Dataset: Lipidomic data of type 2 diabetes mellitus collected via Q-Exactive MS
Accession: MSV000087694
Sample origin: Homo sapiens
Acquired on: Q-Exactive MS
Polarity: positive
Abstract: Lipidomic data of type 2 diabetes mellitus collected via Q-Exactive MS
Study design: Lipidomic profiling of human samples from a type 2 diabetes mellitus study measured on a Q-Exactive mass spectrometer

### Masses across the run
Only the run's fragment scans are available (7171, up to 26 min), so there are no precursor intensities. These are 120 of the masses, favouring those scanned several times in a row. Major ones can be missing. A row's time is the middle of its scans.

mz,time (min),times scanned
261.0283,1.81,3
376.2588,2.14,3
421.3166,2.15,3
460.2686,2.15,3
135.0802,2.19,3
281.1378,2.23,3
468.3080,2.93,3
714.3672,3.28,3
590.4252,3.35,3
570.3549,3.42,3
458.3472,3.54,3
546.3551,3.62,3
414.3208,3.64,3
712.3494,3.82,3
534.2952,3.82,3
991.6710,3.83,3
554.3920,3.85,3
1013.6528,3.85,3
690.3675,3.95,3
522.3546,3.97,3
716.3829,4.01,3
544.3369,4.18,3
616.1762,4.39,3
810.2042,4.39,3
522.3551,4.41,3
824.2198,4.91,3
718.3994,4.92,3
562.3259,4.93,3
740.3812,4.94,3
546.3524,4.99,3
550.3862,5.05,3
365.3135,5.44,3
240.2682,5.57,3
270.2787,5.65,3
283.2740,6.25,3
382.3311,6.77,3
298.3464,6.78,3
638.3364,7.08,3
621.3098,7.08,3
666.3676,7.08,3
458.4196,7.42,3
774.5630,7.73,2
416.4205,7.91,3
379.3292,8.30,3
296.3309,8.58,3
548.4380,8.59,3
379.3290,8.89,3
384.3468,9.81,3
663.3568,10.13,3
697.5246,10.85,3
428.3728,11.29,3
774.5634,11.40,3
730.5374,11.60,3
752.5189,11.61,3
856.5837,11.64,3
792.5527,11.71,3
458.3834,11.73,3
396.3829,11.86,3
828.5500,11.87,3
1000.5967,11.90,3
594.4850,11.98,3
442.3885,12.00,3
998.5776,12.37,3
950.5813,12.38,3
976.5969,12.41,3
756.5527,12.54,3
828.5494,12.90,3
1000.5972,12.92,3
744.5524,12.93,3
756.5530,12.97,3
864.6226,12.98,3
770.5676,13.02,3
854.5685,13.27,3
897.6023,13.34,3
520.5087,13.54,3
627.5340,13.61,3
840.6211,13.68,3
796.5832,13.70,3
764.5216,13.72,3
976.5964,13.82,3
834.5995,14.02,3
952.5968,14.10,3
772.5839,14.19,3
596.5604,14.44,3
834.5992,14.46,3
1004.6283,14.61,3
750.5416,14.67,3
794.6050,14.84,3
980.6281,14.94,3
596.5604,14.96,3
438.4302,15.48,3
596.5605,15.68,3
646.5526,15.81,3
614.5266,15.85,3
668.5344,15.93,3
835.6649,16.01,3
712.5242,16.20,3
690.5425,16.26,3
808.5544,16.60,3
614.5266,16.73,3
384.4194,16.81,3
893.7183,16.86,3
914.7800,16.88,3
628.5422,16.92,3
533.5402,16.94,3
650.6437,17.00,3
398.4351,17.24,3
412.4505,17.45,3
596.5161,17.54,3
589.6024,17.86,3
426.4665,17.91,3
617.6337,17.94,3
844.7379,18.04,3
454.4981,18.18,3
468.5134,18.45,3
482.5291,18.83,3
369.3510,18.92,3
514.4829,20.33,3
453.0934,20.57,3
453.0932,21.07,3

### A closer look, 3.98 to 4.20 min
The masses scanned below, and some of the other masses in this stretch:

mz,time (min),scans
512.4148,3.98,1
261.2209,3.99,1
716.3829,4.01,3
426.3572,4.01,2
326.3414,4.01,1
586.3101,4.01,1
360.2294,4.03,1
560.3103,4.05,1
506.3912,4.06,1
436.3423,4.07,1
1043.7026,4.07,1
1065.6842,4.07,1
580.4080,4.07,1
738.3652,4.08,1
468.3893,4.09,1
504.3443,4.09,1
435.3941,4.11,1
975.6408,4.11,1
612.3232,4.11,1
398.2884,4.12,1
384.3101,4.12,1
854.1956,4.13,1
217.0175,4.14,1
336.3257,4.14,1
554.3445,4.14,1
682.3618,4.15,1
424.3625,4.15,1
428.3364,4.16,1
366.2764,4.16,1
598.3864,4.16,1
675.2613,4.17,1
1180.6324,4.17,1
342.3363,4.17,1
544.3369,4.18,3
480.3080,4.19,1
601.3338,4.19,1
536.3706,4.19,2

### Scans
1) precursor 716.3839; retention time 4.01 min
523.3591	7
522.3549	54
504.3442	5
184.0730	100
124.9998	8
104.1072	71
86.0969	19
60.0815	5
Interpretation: Fragments with one fitting formula: 104.1072 C5H14NO+, 86.0969 C5H12N+. Commonly read as 104.1072 (choline), though other structures fit. No confident formula. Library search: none.

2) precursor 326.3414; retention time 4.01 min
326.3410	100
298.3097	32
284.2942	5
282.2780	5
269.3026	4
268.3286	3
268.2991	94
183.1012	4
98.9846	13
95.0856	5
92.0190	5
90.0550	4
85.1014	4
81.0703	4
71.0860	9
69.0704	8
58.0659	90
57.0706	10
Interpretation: Ion formula probably C21H44NO+.

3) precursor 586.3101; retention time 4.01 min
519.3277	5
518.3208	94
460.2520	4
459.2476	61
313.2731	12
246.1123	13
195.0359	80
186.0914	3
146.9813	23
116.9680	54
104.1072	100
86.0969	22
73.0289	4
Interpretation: Fragments with one fitting formula: 104.1072 C5H14NO+, 86.0969 C5H12N+. Commonly read as 104.1072 (choline), 86.0969 (leucine or isoleucine immonium), though other structures fit. No confident formula. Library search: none.

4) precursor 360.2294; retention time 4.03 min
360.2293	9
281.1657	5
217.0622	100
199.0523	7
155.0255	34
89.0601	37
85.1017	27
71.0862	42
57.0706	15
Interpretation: Ion C19H35ClNO3+, likely [M+NH4]+ of C19H31ClO3; structure open. Estimated probability 0.78.
Assigned peaks:
  57.0706 = C4H9+
  71.0862 = C5H11+
  85.1017 = C6H13+
  155.0255 = C8H8ClO+
  217.0622 = C10H14ClO3+
  360.2293 = C19H35ClNO3+ precursor

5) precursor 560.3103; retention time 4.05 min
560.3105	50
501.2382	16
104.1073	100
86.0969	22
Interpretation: Likely the lipid LPC 18:1 (C26H52NO7P, [M+K]+). Estimated probability 0.89.
Assigned peaks:
  86.0969 = C5H12N+
  104.1073 = C5H14NO+
  501.2382 = C23H43KO7P+
  560.3105 = C26H52KNO7P+ precursor

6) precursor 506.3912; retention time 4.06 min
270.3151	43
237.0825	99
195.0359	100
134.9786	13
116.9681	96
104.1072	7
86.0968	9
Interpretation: Fragments with one fitting formula: 104.1072 C5H14NO+, 86.0968 C5H12N+. No confident formula. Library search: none.

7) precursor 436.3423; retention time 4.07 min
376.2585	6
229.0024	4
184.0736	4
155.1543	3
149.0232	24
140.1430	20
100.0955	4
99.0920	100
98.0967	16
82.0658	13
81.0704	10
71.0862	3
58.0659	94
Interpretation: Ion formula probably C26H46NO4+. A better scan would help confirm this. Estimated probability 0.89.
Assigned peaks:
  81.0704 = C6H9+
  149.0232 = C8H5O3+

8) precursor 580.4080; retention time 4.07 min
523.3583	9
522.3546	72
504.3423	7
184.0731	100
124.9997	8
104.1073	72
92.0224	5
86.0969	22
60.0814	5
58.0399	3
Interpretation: Ion formula probably C28H59N3O7P+. Estimated probability 0.74.
Assigned peaks:
  60.0814 = C3H10N+
  86.0969 = C5H12N+
  104.1073 = C5H14NO+
  124.9997 = C2H6O4P+
  184.0731 = C5H15NO4P+

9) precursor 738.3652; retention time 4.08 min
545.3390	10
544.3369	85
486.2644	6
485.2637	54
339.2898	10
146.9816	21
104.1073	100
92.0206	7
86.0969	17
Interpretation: Fragments with one fitting formula: 104.1073 C5H14NO+, 86.0969 C5H12N+. Commonly read as 104.1073 (choline), 86.0969 (leucine or isoleucine immonium), though other structures fit. No confident formula. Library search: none.

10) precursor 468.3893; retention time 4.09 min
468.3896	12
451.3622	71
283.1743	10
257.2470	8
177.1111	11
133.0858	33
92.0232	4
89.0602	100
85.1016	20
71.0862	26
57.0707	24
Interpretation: [M+NH4]+ of C24H50O7; a weak lead is Hexaethylene glycol monododecyl ether, CCCCCCCCCCCCOCCOCCOCCOCCOCCOCCO or something close to it. Estimated probability 0.65.
Assigned peaks:
  57.0707 = C4H9+
  71.0862 = C5H11+
  85.1016 = C6H13+
  468.3896 = C24H54NO7+ precursor

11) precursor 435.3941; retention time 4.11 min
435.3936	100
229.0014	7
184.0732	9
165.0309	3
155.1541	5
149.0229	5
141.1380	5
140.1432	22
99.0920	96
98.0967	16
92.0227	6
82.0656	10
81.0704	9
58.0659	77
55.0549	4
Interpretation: Ion formula probably C27H51N2O2+. Estimated probability 0.82.
Assigned peaks:
  58.0659 = C3H8N+
  81.0704 = C6H9+
  82.0656 = C5H8N+
  98.0967 = C6H12N+
  99.0920 = C5H11N2+
  140.1432 = C9H18N+
  141.1380 = C8H17N2+
  155.1541 = C9H19N2+
  435.3936 = C27H51N2O2+ precursor

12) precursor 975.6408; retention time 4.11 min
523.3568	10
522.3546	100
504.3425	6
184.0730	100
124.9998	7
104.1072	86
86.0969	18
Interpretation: Fragments with one fitting formula: 104.1072 C5H14NO+, 86.0969 C5H12N+. Commonly read as 104.1072 (choline), though other structures fit. No confident formula. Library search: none.

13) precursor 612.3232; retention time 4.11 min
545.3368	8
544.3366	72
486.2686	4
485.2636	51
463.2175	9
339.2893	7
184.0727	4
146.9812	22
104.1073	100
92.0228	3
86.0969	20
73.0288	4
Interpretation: Fragments with one fitting formula: 104.1073 C5H14NO+, 86.0969 C5H12N+. Commonly read as 104.1073 (choline), though other structures fit. No confident formula. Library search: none.

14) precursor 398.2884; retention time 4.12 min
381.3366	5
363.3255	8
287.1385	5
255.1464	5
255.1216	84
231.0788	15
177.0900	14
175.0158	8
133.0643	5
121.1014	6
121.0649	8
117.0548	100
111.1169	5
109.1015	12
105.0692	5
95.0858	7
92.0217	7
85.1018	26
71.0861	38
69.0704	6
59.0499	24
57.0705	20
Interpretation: Ion C22H40NO5+, likely [M+NH4]+ of C22H36O5; structure open. Estimated probability 0.85.
Assigned peaks:
  57.0705 = C4H9+
  59.0499 = C3H7O+
  69.0704 = C5H9+
  71.0861 = C5H11+
  85.1018 = C6H13+
  95.0858 = C7H11+
  105.0692 = C8H9+
  109.1015 = C8H13+
  111.1169 = C8H15+
  117.0548 = C5H9O3+
  121.0649 = C8H9O+
  121.1014 = C9H13+
  133.0643 = C9H9O+

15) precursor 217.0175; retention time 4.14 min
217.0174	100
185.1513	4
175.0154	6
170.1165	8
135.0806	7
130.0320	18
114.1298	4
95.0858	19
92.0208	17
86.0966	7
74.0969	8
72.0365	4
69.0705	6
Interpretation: No confident formula. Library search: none.

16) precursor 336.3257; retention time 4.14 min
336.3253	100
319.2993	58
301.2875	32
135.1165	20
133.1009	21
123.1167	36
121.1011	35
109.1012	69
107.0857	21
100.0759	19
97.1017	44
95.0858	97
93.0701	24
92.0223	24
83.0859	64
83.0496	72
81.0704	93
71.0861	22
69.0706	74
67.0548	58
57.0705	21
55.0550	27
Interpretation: A weak lead: FA 22:2 amide, C22H41NO, [M+H]+. Estimated probability 0.90.
Assigned peaks:
  55.0550 = C4H7+
  57.0705 = C4H9+
  67.0548 = C5H7+
  69.0706 = C5H9+
  71.0861 = C5H11+
  81.0704 = C6H9+
  83.0496 = C5H7O+
  83.0859 = C6H11+
  93.0701 = C7H9+
  95.0858 = C7H11+
  97.1017 = C7H13+
  100.0759 = C5H10NO+
  107.0857 = C8H11+
  109.1012 = C8H13+
  121.1011 = C9H13+
  123.1167 = C9H15+
  133.1009 = C10H13+
  135.1165 = C10H15+
  319.2993 = C22H39O+
  336.3253 = C22H42NO+ precursor

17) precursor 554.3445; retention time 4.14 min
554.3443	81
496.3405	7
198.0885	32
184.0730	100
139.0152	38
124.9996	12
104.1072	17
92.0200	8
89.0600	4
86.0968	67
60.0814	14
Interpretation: Ion C26H53NO9P+, likely [M]+ of C26H53NO9P; structure open. Estimated probability 0.90.
Assigned peaks:
  60.0814 = C3H10N+
  86.0968 = C5H12N+
  104.1072 = C5H14NO+
  124.9996 = C2H6O4P+
  139.0152 = C3H8O4P+
  184.0730 = C5H15NO4P+
  198.0885 = C6H17NO4P+
  496.3405 = C24H51NO7P+
  554.3443 = C26H53NO9P+ precursor
Chance of each structure for C26H53NO9P [M]+:
  CCCCCCCCCCCCCCCC(=O)OCC(COP(=O)(OC)OCC[N+](C)(C)C)OC(=O)O (in silico) 0.15
  none of these 0.85

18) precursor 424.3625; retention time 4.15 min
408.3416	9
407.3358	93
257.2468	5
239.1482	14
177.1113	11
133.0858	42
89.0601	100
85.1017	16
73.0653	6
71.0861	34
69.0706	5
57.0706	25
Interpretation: [M+NH4]+ of C22H46O6; a weak lead is Laureth-5, CCCCCCCCCCCCOCCOCCOCCOCCOCCO or something close to it. Estimated probability 0.58.
Assigned peaks:
  57.0706 = C4H9+
  69.0706 = C5H9+
  71.0861 = C5H11+
  73.0653 = C4H9O+
  85.1017 = C6H13+

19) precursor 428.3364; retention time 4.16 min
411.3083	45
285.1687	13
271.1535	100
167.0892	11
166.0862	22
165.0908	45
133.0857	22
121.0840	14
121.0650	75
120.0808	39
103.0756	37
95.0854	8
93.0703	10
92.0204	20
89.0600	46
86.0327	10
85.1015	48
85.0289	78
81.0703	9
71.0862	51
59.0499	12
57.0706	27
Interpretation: Ion formula C24H46NO5+; adduct and structure open. Estimated probability 1.00.
Assigned peaks:
  57.0706 = C4H9+
  59.0499 = C3H7O+
  71.0862 = C5H11+
  81.0703 = C6H9+
  85.0289 = C4H5O2+
  85.1015 = C6H13+
  93.0703 = C7H9+
  95.0854 = C7H11+
  103.0756 = C5H11O2+
  121.0650 = C8H9O+
  165.0908 = C10H13O2+
  166.0862 = C9H12NO2+

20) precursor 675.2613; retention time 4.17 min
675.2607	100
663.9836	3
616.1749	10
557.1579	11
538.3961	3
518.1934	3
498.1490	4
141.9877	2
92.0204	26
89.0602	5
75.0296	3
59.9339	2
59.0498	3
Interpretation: Ion formula probably C33H50KO8P2+. Another ion of the same compound would help confirm this.

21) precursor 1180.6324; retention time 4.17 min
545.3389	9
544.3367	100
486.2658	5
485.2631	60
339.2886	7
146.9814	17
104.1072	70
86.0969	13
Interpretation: Fragments with one fitting formula: 104.1072 C5H14NO+, 86.0969 C5H12N+. Commonly read as 104.1072 (choline), though other structures fit. No confident formula. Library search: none.

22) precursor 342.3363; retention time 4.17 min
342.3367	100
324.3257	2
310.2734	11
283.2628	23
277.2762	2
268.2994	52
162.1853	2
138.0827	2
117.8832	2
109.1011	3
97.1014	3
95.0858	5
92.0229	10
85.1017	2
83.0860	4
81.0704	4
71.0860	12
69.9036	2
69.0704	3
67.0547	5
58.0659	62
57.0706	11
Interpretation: Ion C21H44NO2+, likely [M+H]+ of C21H43NO2; structure open. Estimated probability 0.71.
Assigned peaks:
  57.0706 = C4H9+
  58.0659 = C3H8N+
  67.0547 = C5H7+
  69.0704 = C5H9+
  71.0860 = C5H11+
  81.0704 = C6H9+
  83.0860 = C6H11+
  95.0858 = C7H11+
  97.1014 = C7H13+
  109.1011 = C8H13+
  283.2628 = C18H35O2+
  342.3367 = C21H44NO2+ precursor

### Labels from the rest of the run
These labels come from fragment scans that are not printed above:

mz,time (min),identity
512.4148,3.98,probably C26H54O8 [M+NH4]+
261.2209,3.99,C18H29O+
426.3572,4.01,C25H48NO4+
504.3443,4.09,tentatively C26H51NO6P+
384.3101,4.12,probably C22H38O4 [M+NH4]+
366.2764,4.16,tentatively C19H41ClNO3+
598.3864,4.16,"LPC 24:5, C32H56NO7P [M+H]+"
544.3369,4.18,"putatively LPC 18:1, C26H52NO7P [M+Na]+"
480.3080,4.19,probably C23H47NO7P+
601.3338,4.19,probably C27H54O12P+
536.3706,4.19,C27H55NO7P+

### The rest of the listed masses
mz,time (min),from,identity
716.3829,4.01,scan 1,not assigned
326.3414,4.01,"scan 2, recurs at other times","tentatively C21H44NO+ (perhaps background, or a peak's tail)"
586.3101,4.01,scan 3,not assigned
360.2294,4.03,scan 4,probably C19H31ClO3 [M+NH4]+
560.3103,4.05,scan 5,"likely LPC 18:1, C26H52NO7P [M+K]+"
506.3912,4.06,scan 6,not assigned
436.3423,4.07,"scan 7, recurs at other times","tentatively C26H46NO4+ (perhaps background, or a peak's tail)"
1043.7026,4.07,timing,probably [2M+H]+ of the molecule that gives 560.3103 (likely LPC 18:1)
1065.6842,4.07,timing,probably [2M+Na]+ of the molecule that gives 560.3103 (likely LPC 18:1)
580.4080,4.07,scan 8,tentatively C28H59N3O7P+
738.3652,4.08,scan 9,not assigned
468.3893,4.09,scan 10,"tentatively Hexaethylene glycol monododecyl ether or an isomer, C24H50O7 [M+NH4]+, usually a lab contaminant"
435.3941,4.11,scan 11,tentatively C27H51N2O2+
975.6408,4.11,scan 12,not assigned
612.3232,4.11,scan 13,not assigned
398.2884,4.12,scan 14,probably C22H36O5 [M+NH4]+
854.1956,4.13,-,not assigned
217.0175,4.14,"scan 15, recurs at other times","not assigned (perhaps background, or a peak's tail)"
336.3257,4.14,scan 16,"tentatively FA 22:2 amide, C22H41NO [M+H]+, usually a lab contaminant"
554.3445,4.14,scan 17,probably C26H53NO9P [M]+
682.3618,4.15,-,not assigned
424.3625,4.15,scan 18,"tentatively Laureth-5 or an isomer, C22H46O6 [M+NH4]+, usually a lab contaminant"
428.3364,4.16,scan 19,C24H46NO5+
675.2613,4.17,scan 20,tentatively C33H50KO8P2+
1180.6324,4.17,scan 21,not assigned
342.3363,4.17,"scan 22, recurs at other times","probably C21H43NO2 [M+H]+ (perhaps background, or a peak's tail)"

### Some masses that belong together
- At 4.05 min, 3 masses probably come from one molecule, likely LPC 18:1 (C26H52NO7P): 560.3103 [M+K]+, 1043.7026 [2M+H]+ and 1065.6842 [2M+Na]+.